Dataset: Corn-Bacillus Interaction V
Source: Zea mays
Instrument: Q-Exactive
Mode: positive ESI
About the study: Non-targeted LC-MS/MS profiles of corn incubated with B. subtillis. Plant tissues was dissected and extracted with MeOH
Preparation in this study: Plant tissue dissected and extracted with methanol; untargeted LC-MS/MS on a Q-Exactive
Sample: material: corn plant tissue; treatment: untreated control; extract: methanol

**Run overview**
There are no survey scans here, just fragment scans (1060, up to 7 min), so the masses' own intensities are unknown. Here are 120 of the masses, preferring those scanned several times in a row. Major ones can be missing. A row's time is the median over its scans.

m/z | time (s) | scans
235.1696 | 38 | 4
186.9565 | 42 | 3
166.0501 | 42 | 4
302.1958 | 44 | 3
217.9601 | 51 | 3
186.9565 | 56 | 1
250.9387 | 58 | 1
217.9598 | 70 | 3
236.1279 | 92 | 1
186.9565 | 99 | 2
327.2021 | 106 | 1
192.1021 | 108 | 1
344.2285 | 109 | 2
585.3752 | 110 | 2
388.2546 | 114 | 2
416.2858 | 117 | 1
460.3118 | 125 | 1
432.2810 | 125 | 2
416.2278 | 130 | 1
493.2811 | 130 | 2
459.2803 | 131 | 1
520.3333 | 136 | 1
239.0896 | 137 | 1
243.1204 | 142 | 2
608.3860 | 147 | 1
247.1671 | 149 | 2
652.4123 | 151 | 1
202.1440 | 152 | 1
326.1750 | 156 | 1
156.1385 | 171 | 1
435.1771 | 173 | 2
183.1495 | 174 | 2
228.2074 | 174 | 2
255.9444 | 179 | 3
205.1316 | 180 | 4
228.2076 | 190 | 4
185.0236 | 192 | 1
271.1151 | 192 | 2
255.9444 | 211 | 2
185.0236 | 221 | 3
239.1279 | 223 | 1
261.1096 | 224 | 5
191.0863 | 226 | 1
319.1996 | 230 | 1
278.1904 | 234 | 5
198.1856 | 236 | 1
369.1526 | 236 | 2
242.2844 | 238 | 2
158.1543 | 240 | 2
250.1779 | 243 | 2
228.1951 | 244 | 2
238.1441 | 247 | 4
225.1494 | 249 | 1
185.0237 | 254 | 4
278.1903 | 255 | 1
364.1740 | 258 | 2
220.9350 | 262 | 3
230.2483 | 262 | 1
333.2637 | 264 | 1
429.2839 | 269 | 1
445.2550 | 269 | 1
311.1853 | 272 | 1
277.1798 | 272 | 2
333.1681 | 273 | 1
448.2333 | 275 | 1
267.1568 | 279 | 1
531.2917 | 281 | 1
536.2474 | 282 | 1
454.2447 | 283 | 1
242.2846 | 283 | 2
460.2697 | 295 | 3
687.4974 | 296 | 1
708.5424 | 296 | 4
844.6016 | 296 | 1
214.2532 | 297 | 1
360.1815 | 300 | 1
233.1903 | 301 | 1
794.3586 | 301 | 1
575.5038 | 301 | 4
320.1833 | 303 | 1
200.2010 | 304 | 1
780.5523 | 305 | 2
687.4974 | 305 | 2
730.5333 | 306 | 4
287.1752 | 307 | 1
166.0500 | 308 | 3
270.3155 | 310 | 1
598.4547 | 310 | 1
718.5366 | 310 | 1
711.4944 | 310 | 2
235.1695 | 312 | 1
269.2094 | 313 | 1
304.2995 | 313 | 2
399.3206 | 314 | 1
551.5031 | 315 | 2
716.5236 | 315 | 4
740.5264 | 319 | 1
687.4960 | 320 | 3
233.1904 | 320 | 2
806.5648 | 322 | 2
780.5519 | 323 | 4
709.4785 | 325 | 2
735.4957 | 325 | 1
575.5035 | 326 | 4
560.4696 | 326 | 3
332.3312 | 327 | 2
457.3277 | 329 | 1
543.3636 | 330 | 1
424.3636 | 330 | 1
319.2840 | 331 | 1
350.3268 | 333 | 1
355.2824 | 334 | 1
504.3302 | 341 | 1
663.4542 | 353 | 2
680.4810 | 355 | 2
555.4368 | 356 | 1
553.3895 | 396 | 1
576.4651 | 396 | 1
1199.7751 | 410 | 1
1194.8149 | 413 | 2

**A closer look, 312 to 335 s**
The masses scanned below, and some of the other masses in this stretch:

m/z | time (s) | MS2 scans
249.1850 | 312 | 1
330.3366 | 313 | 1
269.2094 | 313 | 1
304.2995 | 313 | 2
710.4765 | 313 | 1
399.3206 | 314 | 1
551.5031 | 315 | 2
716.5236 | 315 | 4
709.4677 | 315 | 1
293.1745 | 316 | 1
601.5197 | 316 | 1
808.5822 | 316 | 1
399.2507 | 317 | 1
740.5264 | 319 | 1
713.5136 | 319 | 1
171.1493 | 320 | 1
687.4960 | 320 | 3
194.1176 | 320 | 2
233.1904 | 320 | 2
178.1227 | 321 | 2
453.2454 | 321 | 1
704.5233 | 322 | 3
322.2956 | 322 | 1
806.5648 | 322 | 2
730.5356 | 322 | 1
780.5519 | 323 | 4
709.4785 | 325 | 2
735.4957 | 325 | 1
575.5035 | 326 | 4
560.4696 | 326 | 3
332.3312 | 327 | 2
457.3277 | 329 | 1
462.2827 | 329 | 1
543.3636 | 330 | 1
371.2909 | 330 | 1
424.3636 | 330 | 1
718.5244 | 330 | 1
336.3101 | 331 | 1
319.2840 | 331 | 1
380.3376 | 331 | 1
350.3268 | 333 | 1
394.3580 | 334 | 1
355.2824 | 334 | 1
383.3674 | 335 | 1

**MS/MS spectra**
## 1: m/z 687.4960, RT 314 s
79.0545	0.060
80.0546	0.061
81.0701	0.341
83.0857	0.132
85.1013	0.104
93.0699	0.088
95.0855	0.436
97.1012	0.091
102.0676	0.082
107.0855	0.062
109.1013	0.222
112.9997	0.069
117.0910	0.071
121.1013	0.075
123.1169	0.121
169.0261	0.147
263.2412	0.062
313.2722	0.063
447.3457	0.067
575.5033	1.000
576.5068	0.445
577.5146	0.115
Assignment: Likely formula C38H71O8P ([M+H]+, ion C38H72O8P+). Estimated probability 0.96. Class: Glycerophospholipids.

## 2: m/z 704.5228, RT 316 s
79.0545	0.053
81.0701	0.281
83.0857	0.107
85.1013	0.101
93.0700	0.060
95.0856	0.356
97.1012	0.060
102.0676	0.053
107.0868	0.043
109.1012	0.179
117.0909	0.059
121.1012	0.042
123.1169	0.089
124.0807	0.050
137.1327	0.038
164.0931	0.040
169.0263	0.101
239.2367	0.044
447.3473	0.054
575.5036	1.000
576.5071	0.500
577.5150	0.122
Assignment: Comes out with scan 1, and together they fit one molecule, C38H71O8P, as [M+H]+ there and [M+NH4]+ here. That would make the ion C38H75NO8P+.

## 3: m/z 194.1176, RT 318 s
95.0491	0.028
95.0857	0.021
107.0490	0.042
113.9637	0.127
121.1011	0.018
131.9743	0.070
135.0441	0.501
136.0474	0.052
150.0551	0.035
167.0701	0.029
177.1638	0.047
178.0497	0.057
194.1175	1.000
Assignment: Ion formula probably C11H16NO2+. Estimated probability 0.79.

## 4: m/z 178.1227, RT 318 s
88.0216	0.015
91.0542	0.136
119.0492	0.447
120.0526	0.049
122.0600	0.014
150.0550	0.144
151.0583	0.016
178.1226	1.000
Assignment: Composition C11H16NO+; not identified further. Estimated probability 0.96.

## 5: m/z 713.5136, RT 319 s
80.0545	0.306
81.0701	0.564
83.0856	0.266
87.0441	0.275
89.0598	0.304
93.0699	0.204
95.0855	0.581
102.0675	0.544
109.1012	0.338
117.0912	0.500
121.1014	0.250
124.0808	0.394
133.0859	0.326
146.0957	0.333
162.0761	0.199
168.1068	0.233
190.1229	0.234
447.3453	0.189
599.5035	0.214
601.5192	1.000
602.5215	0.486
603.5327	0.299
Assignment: Ion formula probably C40H74O8P+. Another ion of the same compound would help confirm this. Estimated probability 0.82.

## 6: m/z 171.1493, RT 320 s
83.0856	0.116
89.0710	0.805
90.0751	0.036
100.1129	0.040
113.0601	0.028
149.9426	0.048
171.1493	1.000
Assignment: Likely formula C9H18N2O ([M+H]+, ion C9H19N2O+). A better scan would help confirm this. Estimated probability 0.87.
Chance of each structure for C9H18N2O [M+H]+:
  1-Cyclohexyl-3-ethylurea, CCNC(=O)NC1CCCCC1 (0.11)
  something else (0.89)

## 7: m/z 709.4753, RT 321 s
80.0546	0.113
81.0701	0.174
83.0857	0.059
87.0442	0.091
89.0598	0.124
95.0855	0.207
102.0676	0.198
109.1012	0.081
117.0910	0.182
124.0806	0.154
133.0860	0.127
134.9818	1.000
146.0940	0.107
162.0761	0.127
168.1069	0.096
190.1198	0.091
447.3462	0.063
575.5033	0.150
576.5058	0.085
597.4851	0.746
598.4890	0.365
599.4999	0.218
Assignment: Comes out with scan 1, and the two masses fit one molecule, C38H71O8P, as [M+H]+ there and [M+Na]+ here. So this ion is probably C38H71NaO8P+.
Chance of each structure for C38H71O8P [M+Na]+:
  CCCCCC=CCC=CCCCCCCCC(=O)OC(COC(=O)CCCCCCCCCCCCCCC)COP(=O)(O)OC (0.21)
  CCCC=CCC=CCCCCCCCC(=O)OC(COC(=O)CCCCCCCCCCCCCCCCC)COP(=O)(O)OC (0.04)
  CCCCCC=CCC=CCCCCCCCCCC(=O)OC(COC(=O)CCCCCCCCCCCCC)COP(=O)(O)OC (0.03)
  CCCCCCC=CCC=CCCCCCCCC(=O)OC(COC(=O)CCCCCCCCCCCCCC)COP(=O)(O)OC (0.03)
  something else (0.69)

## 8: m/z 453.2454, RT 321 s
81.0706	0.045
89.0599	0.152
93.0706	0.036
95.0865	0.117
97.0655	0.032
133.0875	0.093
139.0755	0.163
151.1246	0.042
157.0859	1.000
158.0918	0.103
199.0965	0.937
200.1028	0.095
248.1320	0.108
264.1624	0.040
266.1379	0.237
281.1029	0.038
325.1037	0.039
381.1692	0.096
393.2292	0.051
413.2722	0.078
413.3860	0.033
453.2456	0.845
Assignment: Not annotated.

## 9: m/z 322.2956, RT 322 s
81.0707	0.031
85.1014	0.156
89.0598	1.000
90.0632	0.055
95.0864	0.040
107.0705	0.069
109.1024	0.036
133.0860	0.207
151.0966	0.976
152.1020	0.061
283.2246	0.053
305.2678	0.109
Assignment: Tentatively 2-[2-(2-undecoxyethoxy)ethoxy]ethanol, CCCCCCCCCCCOCCOCCOCCO or a related isomer (C17H36O4, [M+NH4]+). Estimated probability 0.69.

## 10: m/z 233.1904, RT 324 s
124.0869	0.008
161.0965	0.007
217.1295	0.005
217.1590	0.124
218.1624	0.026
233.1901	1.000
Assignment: Likely formula C16H24O ([M+H]+, ion C16H25O+). Estimated probability 0.81.
Chance of each structure for C16H24O [M+H]+:
  1-(3,5-ditert-butylphenyl)ethanone, CC(=O)c1cc(C(C)(C)C)cc(C(C)(C)C)c1 (0.11)
  p-Octylacetophenone, CCCCCCCCc1ccc(C(C)=O)cc1 (0.04)
  something else (0.85)

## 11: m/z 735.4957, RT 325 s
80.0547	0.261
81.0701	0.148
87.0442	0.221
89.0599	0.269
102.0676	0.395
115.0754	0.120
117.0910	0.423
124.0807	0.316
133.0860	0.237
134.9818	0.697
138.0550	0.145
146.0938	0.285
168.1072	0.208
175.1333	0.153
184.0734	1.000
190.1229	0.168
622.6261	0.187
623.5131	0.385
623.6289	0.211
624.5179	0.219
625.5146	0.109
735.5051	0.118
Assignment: Unassigned.

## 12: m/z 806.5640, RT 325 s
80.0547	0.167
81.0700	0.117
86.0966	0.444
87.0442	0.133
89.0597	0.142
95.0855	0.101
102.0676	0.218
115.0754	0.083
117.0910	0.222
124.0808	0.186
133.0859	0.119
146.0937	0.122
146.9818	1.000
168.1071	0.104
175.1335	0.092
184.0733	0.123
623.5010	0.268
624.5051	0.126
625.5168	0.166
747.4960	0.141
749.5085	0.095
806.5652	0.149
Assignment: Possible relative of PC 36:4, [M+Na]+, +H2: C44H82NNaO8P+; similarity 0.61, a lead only.

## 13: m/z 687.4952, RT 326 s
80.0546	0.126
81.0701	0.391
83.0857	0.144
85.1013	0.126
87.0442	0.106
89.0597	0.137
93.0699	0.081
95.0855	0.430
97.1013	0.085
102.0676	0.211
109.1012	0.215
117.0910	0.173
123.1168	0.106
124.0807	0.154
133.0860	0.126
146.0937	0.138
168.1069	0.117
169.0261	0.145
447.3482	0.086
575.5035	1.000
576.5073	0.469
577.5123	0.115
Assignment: Likely formula C38H71O8P ([M+H]+, ion C38H72O8P+). Estimated probability 0.85. Class: Glycerophospholipids.
Chance of each structure for C38H71O8P [M+H]+:
  CCCCCC=CCC=CCCCCCCCC(=O)OC(COC(=O)CCCCCCCCCCCCCCC)COP(=O)(O)OC (0.21)
  CCCCCCCC=CCCCCCCCC(=O)OCC(COP(=O)(O)OC)OC(=O)CCCCCCCC=CCCCCCCC (0.05)
  something else (0.74)

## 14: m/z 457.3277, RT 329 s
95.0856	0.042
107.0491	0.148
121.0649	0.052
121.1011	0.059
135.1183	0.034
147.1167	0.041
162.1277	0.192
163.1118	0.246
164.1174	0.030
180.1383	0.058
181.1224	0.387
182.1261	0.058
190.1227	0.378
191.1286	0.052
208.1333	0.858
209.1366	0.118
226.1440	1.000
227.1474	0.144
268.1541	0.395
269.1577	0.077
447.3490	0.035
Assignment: Likely formula C24H41NO6 ([M+NH4]+, ion C24H45N2O6+). Another ion of the same compound would help confirm this. Estimated probability 0.72.

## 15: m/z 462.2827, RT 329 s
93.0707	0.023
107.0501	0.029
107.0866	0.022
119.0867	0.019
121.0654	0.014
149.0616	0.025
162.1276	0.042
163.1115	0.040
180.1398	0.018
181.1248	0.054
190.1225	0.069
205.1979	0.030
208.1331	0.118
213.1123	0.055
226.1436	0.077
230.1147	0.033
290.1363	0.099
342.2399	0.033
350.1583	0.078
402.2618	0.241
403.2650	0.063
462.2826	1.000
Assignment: Elutes with scan 14, and together they fit one molecule, C24H41NO6, as [M+NH4]+ there and [M+Na]+ here. That would make the ion C24H41NNaO6+.

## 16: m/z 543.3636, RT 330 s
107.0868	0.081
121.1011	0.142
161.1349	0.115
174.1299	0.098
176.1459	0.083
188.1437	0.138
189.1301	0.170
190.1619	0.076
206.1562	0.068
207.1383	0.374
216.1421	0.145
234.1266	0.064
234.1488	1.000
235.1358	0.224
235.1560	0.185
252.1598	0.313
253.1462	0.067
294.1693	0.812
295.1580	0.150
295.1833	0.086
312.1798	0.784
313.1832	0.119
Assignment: Ion formula probably C28H51N2O8+. Estimated probability 0.81.

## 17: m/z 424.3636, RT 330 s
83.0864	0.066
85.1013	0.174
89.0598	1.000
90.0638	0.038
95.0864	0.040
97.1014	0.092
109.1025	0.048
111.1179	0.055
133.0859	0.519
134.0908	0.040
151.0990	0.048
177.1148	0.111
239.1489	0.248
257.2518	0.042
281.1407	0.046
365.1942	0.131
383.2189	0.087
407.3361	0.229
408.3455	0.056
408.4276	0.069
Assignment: Likely Laureth-5, CCCCCCCCCCCCOCCOCCOCCOCCOCCO or a close isomer (C22H46O6, [M+NH4]+). Estimated probability 0.80. Class: Organooxygen compounds.

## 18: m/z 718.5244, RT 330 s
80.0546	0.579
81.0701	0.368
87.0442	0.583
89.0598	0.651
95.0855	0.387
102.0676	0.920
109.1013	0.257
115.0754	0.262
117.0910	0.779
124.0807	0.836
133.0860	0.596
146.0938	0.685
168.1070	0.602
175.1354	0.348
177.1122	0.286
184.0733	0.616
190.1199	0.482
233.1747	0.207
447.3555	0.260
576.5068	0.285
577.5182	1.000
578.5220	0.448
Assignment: Unassigned.

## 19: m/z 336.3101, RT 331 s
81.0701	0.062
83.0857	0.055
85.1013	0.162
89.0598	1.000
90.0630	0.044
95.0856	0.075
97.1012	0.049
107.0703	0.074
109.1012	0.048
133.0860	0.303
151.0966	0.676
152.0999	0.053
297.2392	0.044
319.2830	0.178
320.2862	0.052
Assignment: Likely Triethylene Glycol Monododecyl Ether, CCCCCCCCCCCCOCCOCCOCCO or a close isomer (C18H38O4, [M+NH4]+). Estimated probability 0.71.

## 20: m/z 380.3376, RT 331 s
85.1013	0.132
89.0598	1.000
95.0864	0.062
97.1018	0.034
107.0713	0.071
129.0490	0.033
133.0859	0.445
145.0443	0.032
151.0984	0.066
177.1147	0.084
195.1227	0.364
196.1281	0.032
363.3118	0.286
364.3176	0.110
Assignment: Likely 3,6,9,12-Tetraoxatetracosan-1-ol, CCCCCCCCCCCCOCCOCCOCCOCCO or a close isomer (C20H42O5, [M+NH4]+). Estimated probability 0.81. Class: Organooxygen compounds.

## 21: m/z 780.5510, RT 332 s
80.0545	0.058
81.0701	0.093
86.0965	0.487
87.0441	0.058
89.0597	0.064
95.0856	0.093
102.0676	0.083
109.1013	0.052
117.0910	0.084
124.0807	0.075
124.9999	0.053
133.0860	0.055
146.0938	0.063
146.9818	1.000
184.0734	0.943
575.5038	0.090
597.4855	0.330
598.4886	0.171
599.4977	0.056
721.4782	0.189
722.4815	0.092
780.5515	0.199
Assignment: Ion formula probably C42H80NNaO8P+. Estimated probability 0.78. Class: Glycerophospholipids.

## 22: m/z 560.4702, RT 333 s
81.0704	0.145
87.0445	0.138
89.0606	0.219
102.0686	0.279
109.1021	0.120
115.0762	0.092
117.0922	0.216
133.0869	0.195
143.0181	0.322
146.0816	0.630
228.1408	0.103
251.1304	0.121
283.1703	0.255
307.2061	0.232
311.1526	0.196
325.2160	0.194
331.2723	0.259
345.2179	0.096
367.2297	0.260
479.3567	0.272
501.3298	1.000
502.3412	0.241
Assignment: Ion formula probably C32H66NO4S+. A better scan would help confirm this.

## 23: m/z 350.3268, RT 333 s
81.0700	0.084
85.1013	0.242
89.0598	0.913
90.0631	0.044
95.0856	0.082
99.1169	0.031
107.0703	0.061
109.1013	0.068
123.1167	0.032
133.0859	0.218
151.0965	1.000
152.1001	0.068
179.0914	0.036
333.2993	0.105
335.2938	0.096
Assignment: Tentatively 2-[2-(2-tridecoxyethoxy)ethoxy]ethanol, CCCCCCCCCCCCCOCCOCCOCCO or a related isomer (C19H40O4, [M+NH4]+). Estimated probability 0.55. Class: Organooxygen compounds.

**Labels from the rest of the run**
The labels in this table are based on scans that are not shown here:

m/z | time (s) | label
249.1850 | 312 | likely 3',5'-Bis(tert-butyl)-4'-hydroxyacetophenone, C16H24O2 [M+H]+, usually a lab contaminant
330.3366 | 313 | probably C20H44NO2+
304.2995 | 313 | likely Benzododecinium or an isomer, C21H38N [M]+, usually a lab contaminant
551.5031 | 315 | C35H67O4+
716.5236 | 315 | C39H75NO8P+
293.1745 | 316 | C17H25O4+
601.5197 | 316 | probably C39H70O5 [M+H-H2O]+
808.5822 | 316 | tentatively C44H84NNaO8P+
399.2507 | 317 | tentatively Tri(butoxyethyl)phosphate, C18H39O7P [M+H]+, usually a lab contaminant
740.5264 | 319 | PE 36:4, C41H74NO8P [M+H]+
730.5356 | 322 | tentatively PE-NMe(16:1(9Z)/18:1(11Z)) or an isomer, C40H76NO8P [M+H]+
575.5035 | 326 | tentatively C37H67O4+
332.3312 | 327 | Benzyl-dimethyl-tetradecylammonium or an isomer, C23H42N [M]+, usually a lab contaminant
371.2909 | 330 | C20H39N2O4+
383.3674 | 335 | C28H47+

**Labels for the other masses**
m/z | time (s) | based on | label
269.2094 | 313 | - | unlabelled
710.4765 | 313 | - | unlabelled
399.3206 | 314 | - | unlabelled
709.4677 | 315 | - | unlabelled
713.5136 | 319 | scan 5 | tentatively C40H74O8P+
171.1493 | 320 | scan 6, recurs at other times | probably C9H18N2O [M+H]+ (perhaps background, or a peak's tail)
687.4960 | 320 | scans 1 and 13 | probably C38H71O8P [M+H]+
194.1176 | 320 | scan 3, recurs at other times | tentatively C11H16NO2+ (perhaps background, or a peak's tail)
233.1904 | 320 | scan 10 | probably C16H24O [M+H]+
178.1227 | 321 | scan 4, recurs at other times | C11H16NO+ (perhaps background, or a peak's tail)
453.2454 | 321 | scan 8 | unlabelled
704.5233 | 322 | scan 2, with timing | probably [M+NH4]+ of the molecule that gives 687.4960 (C38H71O8P)
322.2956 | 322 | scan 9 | tentatively 2-[2-(2-undecoxyethoxy)ethoxy]ethanol or an isomer, C17H36O4 [M+NH4]+, usually a lab contaminant
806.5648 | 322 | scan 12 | unlabelled
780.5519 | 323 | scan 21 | tentatively C42H80NNaO8P+
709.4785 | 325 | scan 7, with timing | probably [M+Na]+ of the molecule that gives 687.4960 (C38H71O8P)
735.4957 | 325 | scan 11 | unlabelled
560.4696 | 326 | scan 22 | tentatively C32H66NO4S+
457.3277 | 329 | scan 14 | probably C24H41NO6 [M+NH4]+
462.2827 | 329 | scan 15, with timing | probably [M+Na]+ of the molecule that gives 457.3277 (C24H41NO6)
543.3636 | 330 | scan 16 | tentatively C28H51N2O8+
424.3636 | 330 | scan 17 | likely Laureth-5 or an isomer, C22H46O6 [M+NH4]+, usually a lab contaminant
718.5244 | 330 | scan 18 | unlabelled
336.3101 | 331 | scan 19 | likely Triethylene Glycol Monododecyl Ether or an isomer, C18H38O4 [M+NH4]+, usually a lab contaminant
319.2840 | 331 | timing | probably [M+H]+ of the molecule that gives 336.3101 (likely Triethylene Glycol Monododecyl Ether or an isomer), usually a lab contaminant
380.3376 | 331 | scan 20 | likely 3,6,9,12-Tetraoxatetracosan-1-ol or an isomer, C20H42O5 [M+NH4]+, usually a lab contaminant
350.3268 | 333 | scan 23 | tentatively 2-[2-(2-tridecoxyethoxy)ethoxy]ethanol or an isomer, C19H40O4 [M+NH4]+, usually a lab contaminant
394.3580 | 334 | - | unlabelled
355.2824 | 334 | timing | probably [M+Na]+ of the molecule that gives 350.3268 (tentatively 2-[2-(2-tridecoxyethoxy)ethoxy]ethanol or an isomer), usually a lab contaminant

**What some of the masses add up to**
- At 320 s, 3 masses probably come from one molecule, C38H71O8P: 687.4960 [M+H]+, 709.4785 [M+Na]+ and 704.5233 [M+NH4]+.
- At 329 s, 2 masses probably come from one molecule, C24H41NO6: 457.3277 [M+NH4]+ and 462.2827 [M+Na]+.
- At 331 s, 2 masses probably come from one molecule, likely Triethylene Glycol Monododecyl Ether or an isomer (C18H38O4), usually a lab contaminant: 336.3101 [M+NH4]+ and 319.2840 [M+H]+.
- At 333 s, 2 masses probably come from one molecule, tentatively 2-[2-(2-tridecoxyethoxy)ethoxy]ethanol or an isomer (C19H40O4), usually a lab contaminant: 350.3268 [M+NH4]+ and 355.2824 [M+Na]+.